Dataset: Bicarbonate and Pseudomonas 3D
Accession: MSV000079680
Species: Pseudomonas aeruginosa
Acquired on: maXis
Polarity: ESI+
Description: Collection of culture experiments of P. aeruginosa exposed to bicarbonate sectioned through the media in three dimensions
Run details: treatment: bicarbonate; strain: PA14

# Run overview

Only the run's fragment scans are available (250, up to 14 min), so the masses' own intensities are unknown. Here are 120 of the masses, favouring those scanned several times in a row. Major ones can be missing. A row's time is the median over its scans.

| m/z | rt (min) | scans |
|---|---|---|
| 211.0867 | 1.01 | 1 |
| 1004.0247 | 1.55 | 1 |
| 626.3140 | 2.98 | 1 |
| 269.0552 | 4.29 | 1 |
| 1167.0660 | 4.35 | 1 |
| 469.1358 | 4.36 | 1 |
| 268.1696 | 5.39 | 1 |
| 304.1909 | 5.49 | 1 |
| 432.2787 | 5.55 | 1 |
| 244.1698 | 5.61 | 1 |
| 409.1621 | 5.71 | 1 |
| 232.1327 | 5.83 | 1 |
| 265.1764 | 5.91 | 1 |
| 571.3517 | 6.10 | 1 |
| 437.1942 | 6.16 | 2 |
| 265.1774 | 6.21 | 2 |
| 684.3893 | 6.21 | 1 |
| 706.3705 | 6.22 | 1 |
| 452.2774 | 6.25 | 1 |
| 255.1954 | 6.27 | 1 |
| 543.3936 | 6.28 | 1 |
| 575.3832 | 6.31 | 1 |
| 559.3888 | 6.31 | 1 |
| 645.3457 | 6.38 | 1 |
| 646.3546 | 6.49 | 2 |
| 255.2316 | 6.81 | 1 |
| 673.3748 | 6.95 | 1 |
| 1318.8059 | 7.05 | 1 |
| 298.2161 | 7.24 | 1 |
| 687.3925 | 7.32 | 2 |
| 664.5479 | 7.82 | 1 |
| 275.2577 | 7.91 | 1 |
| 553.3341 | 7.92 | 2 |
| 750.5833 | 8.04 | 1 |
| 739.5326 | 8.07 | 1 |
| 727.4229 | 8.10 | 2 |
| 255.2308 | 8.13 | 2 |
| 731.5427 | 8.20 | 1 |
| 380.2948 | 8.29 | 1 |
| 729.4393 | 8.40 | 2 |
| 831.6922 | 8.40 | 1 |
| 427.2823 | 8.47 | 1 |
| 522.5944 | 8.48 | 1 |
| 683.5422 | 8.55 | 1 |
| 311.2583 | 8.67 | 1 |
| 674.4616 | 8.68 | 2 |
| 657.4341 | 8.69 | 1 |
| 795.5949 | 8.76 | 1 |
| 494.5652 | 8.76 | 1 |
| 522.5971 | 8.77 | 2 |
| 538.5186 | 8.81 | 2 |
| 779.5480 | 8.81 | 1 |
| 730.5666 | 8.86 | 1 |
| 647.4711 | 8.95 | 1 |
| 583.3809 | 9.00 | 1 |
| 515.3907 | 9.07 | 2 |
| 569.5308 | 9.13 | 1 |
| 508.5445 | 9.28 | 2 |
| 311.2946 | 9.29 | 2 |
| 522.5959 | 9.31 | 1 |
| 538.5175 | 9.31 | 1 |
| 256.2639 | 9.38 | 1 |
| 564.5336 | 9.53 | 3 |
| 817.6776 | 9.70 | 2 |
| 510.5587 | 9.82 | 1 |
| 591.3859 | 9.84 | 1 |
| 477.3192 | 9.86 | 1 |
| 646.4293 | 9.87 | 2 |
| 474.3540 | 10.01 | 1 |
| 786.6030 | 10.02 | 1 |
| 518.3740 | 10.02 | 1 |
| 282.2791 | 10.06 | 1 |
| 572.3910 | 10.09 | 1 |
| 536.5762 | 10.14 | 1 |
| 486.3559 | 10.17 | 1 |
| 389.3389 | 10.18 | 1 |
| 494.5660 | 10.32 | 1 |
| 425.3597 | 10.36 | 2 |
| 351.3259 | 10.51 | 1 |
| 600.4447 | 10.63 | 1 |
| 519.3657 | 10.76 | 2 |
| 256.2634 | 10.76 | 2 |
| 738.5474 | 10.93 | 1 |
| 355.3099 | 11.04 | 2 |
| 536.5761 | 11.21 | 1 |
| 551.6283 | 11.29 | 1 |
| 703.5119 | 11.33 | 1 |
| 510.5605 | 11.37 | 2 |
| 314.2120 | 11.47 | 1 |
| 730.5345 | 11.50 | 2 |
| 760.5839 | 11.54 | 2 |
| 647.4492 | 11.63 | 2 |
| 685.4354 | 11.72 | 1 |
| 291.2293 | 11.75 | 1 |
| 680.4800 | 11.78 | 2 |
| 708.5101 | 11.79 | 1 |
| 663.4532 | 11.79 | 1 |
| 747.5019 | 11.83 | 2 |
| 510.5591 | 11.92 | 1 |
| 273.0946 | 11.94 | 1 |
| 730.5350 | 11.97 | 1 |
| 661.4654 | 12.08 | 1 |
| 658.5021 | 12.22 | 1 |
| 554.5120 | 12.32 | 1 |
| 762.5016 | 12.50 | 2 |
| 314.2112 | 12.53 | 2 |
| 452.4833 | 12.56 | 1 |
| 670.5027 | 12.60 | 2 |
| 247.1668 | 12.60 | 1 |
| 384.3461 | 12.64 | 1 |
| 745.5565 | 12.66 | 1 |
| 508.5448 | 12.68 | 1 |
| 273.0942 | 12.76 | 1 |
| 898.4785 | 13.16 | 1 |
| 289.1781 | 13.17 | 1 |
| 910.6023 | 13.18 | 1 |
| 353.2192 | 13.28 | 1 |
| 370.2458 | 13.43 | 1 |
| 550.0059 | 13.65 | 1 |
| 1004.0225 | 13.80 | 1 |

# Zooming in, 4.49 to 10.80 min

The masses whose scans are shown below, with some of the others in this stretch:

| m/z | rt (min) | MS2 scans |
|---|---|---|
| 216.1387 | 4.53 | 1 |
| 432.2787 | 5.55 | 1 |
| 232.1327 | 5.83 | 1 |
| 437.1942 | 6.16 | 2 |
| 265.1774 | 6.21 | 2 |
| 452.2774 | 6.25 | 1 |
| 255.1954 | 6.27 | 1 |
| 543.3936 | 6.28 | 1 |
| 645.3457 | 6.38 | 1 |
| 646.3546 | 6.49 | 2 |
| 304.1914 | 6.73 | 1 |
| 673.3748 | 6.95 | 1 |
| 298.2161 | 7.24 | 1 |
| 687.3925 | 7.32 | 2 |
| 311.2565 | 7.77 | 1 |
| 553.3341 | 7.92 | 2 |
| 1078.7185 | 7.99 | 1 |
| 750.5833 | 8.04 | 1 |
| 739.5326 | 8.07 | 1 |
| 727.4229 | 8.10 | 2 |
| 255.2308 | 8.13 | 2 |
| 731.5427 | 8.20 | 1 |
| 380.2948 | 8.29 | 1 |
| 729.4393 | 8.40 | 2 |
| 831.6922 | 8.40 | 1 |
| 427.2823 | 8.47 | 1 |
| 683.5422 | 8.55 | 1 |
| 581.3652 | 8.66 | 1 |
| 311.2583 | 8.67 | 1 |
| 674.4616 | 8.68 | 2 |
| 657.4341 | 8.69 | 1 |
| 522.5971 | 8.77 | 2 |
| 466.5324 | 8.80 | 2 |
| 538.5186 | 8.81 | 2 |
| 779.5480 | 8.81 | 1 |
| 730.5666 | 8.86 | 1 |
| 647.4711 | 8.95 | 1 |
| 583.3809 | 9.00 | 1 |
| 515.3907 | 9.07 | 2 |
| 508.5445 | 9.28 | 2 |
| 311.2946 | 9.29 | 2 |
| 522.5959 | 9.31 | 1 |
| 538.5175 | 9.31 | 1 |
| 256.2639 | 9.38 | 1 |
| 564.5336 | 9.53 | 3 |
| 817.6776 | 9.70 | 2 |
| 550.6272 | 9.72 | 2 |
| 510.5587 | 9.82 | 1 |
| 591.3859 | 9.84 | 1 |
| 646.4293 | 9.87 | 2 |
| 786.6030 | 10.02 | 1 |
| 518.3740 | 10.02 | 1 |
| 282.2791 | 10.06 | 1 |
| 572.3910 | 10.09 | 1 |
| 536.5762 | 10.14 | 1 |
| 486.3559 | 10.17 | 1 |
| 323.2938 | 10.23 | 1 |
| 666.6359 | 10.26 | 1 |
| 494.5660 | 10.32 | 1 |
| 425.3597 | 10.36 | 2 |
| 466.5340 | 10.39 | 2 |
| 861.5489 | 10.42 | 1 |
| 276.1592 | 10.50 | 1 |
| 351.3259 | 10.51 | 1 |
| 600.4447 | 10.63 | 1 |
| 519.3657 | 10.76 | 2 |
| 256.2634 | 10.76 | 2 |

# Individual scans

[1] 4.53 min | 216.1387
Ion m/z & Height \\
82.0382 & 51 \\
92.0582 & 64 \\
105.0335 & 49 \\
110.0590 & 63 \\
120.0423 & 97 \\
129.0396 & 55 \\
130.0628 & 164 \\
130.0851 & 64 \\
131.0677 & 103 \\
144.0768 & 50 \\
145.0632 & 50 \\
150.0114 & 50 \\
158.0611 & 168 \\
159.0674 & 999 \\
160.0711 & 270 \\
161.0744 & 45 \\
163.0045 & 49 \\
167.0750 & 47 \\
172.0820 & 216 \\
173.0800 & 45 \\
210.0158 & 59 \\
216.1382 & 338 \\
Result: Ion C14H18NO+, likely [M+H]+ of C14H17NO; structure open. (p = 0.92). Class: Quinolines and derivatives.
Chance of each structure for C14H17NO [M+H]+:
  Pseudane V, CCCCCc1cc(=O)c2ccccc2[nH]1, p=13%
  2-isopentylquinoline-4-one, CC(C)CCc1cc(=O)c2ccccc2[nH]1, p=4%
  something else, p=83%
Annotated peaks:
  105.0335 = C7H5O+
  110.0590 = C6H8NO+
  159.0674 = C10H9NO+•
  216.1382 = precursor

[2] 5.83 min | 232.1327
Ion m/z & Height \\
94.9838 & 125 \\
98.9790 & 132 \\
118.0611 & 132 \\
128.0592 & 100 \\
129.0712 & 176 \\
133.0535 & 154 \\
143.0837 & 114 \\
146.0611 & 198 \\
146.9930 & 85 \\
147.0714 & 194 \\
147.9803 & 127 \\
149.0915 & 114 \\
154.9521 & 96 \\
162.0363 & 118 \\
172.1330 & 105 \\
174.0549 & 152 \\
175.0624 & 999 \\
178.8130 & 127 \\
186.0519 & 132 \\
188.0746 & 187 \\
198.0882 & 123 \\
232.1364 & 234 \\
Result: Ion C14H18NO2+, likely [M+H]+ of C14H17NO2; structure open.

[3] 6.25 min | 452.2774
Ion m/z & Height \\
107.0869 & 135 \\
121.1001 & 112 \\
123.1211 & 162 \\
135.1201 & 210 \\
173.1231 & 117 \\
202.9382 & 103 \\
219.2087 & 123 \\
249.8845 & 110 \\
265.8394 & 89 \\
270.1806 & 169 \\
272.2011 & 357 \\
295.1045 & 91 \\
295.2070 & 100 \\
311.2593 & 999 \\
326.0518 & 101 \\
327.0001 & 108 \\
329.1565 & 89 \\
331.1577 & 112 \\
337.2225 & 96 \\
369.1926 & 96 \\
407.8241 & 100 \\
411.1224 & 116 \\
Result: [M+H]+ of LPE 16:1, C21H42NO7P (rule-based lipid annotation).
Annotated peaks:
  121.1001 = C9H13+
  219.2087 = C16H27+
  270.1806 = C11H29NO4P+
  272.2011 = C18H26NO+
  311.2593 = C19H35O3+

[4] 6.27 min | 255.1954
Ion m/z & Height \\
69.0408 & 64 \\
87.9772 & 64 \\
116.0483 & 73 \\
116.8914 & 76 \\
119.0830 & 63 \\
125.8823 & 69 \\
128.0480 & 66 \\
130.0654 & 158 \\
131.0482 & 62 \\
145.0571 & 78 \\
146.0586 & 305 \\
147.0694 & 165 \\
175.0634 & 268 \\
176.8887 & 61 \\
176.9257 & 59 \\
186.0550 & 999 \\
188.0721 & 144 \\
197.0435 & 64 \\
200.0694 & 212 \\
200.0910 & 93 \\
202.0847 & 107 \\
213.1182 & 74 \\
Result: Best ion formula, uncertain: C15H27O3+. A better scan would help confirm this. Much of the strong signal is not assigned to this ion.

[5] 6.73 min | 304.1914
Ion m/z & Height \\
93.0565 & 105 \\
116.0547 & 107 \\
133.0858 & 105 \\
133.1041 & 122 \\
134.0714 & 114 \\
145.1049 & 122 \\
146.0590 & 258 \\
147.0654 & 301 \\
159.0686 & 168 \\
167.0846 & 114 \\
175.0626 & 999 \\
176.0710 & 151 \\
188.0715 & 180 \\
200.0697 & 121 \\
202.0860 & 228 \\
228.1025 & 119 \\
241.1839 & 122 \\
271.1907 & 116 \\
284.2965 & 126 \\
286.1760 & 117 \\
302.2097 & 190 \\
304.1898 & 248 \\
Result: The ion is C18H26NO3+. (p = 0.96).
Annotated peaks:
  93.0565 = C6H7N+•
  134.0714 = C9H10O+•
  146.0590 = C9H8NO+
  159.0686 = C10H9NO+•
  167.0846 = C13H11+
  175.0626 = C10H9NO2+•
  176.0710 = C10H10NO2+
  188.0715 = C11H10NO2+
  202.0860 = C12H12NO2+
  241.1839 = C17H23N+•
  304.1898 = precursor

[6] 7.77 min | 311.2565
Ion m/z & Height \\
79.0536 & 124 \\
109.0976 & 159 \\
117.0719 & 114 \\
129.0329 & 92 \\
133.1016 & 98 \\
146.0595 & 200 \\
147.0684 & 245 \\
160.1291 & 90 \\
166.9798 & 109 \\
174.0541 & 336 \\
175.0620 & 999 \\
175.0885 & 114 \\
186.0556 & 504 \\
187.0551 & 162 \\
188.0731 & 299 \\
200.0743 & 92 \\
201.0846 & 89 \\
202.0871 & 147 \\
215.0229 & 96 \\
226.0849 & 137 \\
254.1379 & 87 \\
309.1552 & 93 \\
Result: Not annotated.

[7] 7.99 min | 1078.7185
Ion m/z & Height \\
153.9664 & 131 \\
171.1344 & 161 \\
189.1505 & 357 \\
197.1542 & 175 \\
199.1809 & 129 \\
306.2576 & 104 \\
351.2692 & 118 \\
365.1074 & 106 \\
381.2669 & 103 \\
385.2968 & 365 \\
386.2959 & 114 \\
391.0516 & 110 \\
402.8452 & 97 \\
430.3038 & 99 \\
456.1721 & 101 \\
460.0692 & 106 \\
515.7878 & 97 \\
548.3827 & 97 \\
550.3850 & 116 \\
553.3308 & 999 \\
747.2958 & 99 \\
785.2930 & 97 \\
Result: Ion C56H104NO18+, likely [2M+NH4]+ of C28H50O9; structure open. (p = 0.86). Class: Fatty Acyls. This ion alone may not settle the call.
Annotated peaks:
  189.1505 = C13H19N+•
  197.1542 = C12H21O2+
  351.2692 = C25H35O+
  365.1074 = C14H21O11+
  381.2669 = C25H35NO2+•
  386.2959 = C29H38+•

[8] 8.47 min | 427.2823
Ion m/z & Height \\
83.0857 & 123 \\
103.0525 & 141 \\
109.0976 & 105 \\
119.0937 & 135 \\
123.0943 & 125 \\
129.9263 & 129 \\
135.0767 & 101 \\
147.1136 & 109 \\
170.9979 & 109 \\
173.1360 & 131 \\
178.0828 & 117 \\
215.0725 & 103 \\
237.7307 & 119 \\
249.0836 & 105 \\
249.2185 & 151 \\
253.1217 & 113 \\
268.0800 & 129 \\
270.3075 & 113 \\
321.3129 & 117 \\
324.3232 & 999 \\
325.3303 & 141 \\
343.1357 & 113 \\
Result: By mass alone: 83.0857 C6H11+.

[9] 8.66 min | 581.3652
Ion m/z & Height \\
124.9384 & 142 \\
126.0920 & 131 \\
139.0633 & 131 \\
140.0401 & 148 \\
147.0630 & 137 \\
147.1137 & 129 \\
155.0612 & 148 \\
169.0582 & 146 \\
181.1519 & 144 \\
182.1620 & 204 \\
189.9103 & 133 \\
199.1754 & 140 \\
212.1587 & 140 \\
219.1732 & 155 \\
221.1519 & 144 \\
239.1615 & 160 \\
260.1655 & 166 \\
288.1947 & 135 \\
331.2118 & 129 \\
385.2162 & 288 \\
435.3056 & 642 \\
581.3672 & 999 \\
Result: Losses from the precursor: C6H10O4 to 435.3056. By mass alone: 126.0920 C7H12NO+.

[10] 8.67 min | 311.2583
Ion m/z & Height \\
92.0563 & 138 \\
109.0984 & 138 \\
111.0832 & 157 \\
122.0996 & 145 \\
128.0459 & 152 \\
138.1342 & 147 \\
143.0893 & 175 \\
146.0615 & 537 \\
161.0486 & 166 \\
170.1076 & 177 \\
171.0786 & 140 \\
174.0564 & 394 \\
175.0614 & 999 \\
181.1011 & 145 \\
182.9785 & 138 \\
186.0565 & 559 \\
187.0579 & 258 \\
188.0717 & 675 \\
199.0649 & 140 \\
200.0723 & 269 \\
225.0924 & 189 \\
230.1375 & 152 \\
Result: Best ion formula, uncertain: C19H35O3+. Much of the strong signal is not assigned to this ion.

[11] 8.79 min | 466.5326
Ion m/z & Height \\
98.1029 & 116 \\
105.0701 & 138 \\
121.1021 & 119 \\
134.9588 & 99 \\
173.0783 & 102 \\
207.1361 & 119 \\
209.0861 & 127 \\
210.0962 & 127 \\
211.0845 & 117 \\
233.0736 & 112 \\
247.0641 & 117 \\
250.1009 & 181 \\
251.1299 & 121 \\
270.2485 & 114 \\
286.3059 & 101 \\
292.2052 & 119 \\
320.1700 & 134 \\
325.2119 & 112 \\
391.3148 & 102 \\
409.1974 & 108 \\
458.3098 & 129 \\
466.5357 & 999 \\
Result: Best ion formula, uncertain: C32H68N+. A better scan would help confirm this. Much of the strong signal is not assigned to this ion.

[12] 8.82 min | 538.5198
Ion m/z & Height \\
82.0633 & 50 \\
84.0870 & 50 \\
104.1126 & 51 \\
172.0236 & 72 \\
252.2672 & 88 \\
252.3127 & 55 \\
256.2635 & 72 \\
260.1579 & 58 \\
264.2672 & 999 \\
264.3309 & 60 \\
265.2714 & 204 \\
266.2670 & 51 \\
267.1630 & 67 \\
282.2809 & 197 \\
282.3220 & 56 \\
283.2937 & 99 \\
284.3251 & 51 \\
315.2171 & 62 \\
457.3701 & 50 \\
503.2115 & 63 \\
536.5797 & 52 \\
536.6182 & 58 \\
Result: Cer 18:1;O2/16:0, C34H67NO3, [M+H]+; ceramide by its class-specific fragments.
Annotated peaks:
  252.2672 = C17H34N+
  256.2635 = C16H34NO+
  264.2672 = C18H34N+
  282.2809 = C18H36NO+

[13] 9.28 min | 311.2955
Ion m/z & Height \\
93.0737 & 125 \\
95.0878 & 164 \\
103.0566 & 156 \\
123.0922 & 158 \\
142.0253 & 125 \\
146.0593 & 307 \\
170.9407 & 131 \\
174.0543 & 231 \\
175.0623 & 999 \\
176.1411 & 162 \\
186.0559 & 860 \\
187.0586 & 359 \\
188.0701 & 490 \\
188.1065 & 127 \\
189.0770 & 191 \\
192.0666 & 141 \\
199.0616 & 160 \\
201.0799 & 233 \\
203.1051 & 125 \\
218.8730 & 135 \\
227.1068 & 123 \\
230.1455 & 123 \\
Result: Unassigned.

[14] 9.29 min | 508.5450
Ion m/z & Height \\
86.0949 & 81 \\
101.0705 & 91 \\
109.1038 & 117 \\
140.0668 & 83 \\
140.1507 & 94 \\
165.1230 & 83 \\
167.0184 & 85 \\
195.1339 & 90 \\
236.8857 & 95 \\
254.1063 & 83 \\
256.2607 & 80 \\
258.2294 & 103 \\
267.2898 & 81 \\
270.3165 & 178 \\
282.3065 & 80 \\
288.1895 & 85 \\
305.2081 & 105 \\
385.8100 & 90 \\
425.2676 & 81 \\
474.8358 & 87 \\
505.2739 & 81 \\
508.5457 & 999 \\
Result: Best ion formula, uncertain: C34H70NO+.

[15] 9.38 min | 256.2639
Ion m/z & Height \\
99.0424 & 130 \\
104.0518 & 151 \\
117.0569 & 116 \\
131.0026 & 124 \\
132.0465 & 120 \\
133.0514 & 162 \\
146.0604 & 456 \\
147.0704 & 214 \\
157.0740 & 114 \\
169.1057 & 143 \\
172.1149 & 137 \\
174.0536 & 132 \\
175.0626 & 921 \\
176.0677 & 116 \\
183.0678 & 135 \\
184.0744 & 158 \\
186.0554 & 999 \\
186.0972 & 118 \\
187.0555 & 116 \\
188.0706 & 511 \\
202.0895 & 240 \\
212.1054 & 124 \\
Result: Best ion formula, uncertain: C16H34NO+. The call may need more than this one scan. Much of the strong signal is not assigned to this ion.

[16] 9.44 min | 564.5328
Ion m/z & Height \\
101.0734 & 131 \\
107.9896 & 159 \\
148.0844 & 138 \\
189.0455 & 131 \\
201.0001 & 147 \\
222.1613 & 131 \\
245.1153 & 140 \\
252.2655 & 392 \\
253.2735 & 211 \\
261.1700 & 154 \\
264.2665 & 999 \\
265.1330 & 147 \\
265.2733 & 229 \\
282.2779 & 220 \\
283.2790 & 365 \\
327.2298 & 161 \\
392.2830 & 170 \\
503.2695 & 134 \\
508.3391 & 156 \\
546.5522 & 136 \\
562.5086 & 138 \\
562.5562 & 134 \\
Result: ceramide; Cer 18:1;O2/18:1; C36H69NO3; [M+H]+.
Annotated peaks:
  222.1613 = C14H22O2+•
  264.2665 = C18H34N+
  282.2779 = C18H36NO+

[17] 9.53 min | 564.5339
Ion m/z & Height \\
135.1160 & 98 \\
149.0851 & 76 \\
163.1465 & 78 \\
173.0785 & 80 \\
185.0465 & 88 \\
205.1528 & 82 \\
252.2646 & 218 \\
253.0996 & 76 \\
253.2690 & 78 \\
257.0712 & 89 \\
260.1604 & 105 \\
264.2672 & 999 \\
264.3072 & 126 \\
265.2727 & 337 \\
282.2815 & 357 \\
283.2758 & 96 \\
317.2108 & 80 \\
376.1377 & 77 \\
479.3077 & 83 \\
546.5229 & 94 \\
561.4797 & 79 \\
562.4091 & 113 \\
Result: [M+H]+ of Cer 18:1;O2/18:1, C36H69NO3 (rule-based lipid annotation).
Annotated peaks:
  135.1160 = C10H15+
  264.2672 = C18H34N+
  546.5229 = C36H68NO2+ (loss of H2O)

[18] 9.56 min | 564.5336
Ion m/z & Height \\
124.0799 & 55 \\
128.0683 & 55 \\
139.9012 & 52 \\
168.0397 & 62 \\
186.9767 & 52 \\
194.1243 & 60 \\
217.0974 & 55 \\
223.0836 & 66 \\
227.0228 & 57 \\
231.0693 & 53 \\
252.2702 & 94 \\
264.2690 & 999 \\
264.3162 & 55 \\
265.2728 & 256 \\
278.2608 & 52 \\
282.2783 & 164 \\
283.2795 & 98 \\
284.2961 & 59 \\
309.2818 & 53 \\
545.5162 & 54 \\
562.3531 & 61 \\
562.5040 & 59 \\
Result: Level 3: Cer 18:1;O2/18:1 | C36H69NO3 | [M+H]+.
Annotated peaks:
  252.2702 = C17H34N+
  264.2690 = C18H34N+
  282.2783 = C18H36NO+
  284.2961 = C18H38NO+

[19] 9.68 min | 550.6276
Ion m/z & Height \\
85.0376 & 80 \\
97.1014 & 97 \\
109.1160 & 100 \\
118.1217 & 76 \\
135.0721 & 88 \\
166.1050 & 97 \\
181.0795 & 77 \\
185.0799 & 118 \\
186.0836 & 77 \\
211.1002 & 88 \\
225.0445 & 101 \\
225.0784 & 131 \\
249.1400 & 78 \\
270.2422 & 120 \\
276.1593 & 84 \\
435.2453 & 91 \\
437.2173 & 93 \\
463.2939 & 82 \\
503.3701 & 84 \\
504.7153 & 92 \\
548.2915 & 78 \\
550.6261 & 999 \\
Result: Best ion formula, uncertain: C38H80N+. A better scan would help confirm this.

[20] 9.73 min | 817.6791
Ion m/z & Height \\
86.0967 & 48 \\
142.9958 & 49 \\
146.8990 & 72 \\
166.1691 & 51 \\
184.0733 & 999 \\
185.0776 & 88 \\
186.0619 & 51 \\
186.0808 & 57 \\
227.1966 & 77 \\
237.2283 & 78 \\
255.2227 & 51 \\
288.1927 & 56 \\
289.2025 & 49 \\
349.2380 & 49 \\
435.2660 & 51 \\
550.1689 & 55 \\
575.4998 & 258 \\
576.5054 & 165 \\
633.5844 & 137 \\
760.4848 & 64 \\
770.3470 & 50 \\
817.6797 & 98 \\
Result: Likely the lipid PC O-38:2 (C46H90NO7P, [M+NH4]+). (p = 0.74).
Annotated peaks:
  86.0967 = C5H12N+
  184.0733 = C5H15NO4P+
  817.6797 = precursor

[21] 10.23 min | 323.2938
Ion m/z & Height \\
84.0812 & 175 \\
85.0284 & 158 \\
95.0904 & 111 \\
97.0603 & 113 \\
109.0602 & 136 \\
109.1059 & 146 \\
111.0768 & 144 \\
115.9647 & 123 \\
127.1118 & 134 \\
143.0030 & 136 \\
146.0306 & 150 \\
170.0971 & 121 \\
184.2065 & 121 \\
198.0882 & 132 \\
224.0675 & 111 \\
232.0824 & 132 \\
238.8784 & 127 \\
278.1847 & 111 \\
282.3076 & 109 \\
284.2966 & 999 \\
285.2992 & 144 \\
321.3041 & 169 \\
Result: By mass alone: 85.0284 C4H5O2+, 84.0812 C5H10N+.

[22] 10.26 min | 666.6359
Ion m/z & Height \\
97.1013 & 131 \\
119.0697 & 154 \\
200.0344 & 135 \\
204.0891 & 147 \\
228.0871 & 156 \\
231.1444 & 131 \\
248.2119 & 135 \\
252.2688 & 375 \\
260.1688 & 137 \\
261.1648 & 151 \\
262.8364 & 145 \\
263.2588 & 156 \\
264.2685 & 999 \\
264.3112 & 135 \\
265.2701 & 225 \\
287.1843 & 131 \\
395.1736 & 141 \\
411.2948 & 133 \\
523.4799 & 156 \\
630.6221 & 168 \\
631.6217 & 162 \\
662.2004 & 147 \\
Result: By mass alone: 119.0697 C5H11O3+, 97.1013 C7H13+. Formula candidates: C42H84NO4+, score 0.25.

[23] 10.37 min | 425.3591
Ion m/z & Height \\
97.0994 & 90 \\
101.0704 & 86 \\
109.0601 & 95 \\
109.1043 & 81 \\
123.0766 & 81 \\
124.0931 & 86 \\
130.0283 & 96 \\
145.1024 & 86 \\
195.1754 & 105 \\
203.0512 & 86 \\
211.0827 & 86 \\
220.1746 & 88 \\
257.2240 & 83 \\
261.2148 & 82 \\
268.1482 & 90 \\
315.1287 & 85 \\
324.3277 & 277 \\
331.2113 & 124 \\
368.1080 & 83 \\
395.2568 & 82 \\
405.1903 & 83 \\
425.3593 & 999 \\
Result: By mass alone: 101.0704 C4H9N2O+.

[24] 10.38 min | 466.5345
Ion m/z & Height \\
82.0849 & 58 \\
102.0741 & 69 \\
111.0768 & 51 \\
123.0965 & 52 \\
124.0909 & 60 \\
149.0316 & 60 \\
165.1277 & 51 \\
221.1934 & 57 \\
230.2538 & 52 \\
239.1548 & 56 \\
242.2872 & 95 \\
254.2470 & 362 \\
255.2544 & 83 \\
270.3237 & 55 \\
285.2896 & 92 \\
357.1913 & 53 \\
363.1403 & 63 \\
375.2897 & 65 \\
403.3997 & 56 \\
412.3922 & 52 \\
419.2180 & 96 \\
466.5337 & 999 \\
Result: Best ion formula, uncertain: C32H68N+.

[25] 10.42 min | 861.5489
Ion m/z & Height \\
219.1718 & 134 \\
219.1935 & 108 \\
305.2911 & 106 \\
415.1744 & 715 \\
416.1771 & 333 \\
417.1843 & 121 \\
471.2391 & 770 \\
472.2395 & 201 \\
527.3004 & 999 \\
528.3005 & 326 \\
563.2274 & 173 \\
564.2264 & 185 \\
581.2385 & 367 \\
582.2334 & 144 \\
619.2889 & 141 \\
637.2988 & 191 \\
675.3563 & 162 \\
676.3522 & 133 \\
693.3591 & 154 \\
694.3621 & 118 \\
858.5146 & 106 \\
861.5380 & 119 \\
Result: Unknown.

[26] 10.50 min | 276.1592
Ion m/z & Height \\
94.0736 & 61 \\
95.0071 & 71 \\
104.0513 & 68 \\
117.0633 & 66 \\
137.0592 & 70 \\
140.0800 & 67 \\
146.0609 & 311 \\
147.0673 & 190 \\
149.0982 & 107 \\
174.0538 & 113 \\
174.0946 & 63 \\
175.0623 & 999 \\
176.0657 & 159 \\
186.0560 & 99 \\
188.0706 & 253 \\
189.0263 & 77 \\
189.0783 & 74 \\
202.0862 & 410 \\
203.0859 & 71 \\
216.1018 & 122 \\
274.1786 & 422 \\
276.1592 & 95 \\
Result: Ion C16H22NO3+, likely [M+H]+ of C16H21NO3; structure open. (p = 0.93). Class: Quinolines and derivatives.
Chance of each structure for C16H21NO3 [M+H]+:
  CCCCCCCc1c(O)c(O)c2ccccc2[n+]1[O-] (in silico), p=10%
  3-hydroxy-2-(7-hydroxyheptyl)-1H-quinolin-4-one, OCCCCCCCc1nc2ccccc2c(O)c1O (in silico), p=3%
  something else, p=87%
Annotated peaks:
  137.0592 = C8H9O2+
  146.0609 = C9H8NO+
  147.0673 = C9H9NO+•
  174.0538 = C10H8NO2+
  175.0623 = C10H9NO2+•
  188.0706 = C11H10NO2+ (loss of C5H12O)
  202.0862 = C12H12NO2+ (loss of C4H10O)
  216.1018 = C13H14NO2+ (loss of C3H8O)
  276.1592 = precursor

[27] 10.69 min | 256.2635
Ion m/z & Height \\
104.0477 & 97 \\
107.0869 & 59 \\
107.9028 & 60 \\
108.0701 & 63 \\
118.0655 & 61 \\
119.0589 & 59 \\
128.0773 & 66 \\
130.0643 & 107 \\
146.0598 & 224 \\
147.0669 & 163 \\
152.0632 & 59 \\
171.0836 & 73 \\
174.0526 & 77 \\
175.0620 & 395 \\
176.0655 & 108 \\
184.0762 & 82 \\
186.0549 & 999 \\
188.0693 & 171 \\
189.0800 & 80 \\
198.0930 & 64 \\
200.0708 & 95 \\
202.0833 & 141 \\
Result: Best ion formula, uncertain: C16H34NO+. Much of the strong signal is not assigned to this ion.

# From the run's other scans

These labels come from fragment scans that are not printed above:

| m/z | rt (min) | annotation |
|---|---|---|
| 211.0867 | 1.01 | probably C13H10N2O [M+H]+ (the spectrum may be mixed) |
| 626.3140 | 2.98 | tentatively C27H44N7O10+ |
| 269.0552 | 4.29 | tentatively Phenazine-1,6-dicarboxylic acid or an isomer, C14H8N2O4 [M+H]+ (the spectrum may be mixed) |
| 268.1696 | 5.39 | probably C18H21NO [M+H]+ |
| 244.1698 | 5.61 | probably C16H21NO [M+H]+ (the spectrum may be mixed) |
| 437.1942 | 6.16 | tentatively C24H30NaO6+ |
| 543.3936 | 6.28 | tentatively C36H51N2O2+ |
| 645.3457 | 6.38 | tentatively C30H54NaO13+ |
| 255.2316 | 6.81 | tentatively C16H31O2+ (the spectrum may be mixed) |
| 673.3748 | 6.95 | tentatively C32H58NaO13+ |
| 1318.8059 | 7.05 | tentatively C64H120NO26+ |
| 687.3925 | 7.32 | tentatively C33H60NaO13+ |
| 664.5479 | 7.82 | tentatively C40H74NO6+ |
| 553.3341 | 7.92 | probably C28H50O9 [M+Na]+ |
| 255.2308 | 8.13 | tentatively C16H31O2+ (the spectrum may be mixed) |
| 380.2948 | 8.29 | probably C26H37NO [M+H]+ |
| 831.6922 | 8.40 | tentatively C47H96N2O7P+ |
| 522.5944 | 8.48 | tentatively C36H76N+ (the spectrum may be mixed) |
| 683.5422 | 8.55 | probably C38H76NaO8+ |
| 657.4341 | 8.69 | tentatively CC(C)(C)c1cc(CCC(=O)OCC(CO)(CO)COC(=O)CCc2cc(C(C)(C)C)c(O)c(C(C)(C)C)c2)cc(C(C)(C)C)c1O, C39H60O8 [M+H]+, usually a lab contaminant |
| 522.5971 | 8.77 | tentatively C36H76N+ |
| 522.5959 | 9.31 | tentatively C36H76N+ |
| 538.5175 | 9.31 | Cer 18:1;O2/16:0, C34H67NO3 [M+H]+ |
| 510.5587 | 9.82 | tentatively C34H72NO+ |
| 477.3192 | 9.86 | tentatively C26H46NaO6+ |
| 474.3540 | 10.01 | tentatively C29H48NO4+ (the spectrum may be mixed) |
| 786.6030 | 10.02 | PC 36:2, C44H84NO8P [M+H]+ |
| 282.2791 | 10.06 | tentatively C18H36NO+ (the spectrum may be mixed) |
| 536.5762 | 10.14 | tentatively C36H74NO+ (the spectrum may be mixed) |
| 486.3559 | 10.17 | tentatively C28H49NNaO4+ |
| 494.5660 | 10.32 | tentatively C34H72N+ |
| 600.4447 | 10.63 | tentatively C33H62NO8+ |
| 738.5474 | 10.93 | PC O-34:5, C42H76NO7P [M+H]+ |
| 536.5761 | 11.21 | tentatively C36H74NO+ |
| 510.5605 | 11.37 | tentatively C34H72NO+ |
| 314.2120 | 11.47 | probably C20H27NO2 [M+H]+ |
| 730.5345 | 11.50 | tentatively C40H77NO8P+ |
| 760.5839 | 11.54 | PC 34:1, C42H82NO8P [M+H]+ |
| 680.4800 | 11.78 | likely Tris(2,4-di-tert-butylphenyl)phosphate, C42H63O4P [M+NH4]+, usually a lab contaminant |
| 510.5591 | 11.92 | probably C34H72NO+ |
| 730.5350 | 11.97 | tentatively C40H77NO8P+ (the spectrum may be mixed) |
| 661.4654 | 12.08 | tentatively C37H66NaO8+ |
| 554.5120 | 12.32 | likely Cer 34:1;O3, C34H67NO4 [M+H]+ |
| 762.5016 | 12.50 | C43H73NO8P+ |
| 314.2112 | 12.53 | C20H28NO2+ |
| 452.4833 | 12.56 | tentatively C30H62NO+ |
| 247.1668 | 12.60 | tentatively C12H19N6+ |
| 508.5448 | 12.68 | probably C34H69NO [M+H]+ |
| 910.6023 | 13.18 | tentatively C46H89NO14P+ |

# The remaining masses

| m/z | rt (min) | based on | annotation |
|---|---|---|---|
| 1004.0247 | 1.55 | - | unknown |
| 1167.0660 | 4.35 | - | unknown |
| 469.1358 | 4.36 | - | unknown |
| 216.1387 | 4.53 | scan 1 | probably C14H17NO [M+H]+ |
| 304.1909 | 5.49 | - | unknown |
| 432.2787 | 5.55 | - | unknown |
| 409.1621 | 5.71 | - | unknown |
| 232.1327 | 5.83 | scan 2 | probably C14H17NO2 [M+H]+ |
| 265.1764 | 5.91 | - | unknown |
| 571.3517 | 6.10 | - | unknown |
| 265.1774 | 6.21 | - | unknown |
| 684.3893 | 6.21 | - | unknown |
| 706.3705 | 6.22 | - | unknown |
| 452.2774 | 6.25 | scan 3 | LPE 16:1, C21H42NO7P [M+H]+ |
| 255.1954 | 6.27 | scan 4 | tentatively C15H27O3+ (the spectrum may be mixed) |
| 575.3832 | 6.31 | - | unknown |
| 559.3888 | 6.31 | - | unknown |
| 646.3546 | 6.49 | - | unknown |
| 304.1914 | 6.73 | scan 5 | C18H26NO3+ |
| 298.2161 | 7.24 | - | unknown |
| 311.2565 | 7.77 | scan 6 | unknown |
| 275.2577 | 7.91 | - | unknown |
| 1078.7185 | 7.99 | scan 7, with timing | probably [2M+NH4]+ of the molecule that gives 553.3341 (C28H50O9) |
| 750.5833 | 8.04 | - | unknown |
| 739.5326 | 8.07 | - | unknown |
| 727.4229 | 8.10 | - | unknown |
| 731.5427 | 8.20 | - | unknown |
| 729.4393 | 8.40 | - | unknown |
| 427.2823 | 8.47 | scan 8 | unknown |
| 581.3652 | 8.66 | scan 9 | unknown |
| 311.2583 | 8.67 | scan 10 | tentatively C19H35O3+ (the spectrum may be mixed) |
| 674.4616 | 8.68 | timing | probably [M+NH4]+ of the molecule that gives 657.4341 (C39H60O8), usually a lab contaminant |
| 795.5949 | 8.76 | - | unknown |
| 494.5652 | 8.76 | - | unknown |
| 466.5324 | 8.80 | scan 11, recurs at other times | tentatively C32H68N+ (the spectrum may be mixed) (perhaps background, or a peak's tail) |
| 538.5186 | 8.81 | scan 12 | Cer 18:1;O2/16:0, C34H67NO3 [M+H]+ |
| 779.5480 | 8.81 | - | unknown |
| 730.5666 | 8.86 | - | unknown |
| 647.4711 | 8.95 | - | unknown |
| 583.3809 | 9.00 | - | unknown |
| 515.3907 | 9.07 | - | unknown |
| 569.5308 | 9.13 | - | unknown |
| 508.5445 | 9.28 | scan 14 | tentatively C34H70NO+ |
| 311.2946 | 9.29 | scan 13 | unknown |
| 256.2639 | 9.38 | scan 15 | tentatively C16H34NO+ (the spectrum may be mixed) |
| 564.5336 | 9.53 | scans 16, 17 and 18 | Cer 18:1;O2/18:1, C36H69NO3 [M+H]+ |
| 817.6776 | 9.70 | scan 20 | likely PC O-38:2, C46H90NO7P [M+NH4]+ |
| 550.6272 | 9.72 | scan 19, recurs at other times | tentatively C38H80N+ (perhaps background, or a peak's tail) |
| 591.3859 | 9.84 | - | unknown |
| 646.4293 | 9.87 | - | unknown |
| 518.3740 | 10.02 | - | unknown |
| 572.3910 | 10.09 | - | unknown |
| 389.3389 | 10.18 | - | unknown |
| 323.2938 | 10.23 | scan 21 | unknown |
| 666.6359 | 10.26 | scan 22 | unknown |
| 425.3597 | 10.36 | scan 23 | unknown |
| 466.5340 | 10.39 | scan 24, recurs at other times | tentatively C32H68N+ (perhaps background, or a peak's tail) |
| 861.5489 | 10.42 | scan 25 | unknown |
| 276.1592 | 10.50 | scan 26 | probably C16H21NO3 [M+H]+ |
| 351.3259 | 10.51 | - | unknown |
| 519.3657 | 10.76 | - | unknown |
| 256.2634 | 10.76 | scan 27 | tentatively C16H34NO+ (the spectrum may be mixed) |
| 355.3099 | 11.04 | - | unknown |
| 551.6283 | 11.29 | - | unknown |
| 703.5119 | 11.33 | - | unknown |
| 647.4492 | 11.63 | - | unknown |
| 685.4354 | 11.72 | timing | probably [M+Na]+ of the molecule that gives 680.4800 (likely Tris(2,4-di-tert-butylphenyl)phosphate), usually a lab contaminant |
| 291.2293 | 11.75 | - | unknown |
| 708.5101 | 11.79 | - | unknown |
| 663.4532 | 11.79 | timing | probably [M+H]+ of the molecule that gives 680.4800 (likely Tris(2,4-di-tert-butylphenyl)phosphate), usually a lab contaminant |
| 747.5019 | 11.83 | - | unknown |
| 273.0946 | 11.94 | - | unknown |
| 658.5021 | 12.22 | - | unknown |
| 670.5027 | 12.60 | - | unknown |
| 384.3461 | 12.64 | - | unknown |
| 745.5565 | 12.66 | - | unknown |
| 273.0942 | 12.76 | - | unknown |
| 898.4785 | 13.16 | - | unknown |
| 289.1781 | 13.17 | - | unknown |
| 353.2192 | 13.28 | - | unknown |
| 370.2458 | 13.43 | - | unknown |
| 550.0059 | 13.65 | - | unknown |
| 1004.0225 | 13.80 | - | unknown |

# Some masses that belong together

- At 7.92 min, 2 masses probably come from one molecule, C28H50O9: 553.3341 [M+Na]+ and 1078.7185 [2M+NH4]+.
- At 8.69 min, 2 masses probably come from one molecule, tentatively CC(C)(C)c1cc(CCC(=O)OCC(CO)(CO)COC(=O)CCc2cc(C(C)(C)C)c(O)c(C(C)(C)C)c2)cc(C(C)(C)C)c1O (C39H60O8), usually a lab contaminant: 657.4341 [M+H]+ and 674.4616 [M+NH4]+.
- At 11.78 min, 3 masses probably come from one molecule, likely Tris(2,4-di-tert-butylphenyl)phosphate (C42H63O4P), usually a lab contaminant: 680.4800 [M+NH4]+, 663.4532 [M+H]+ and 685.4354 [M+Na]+.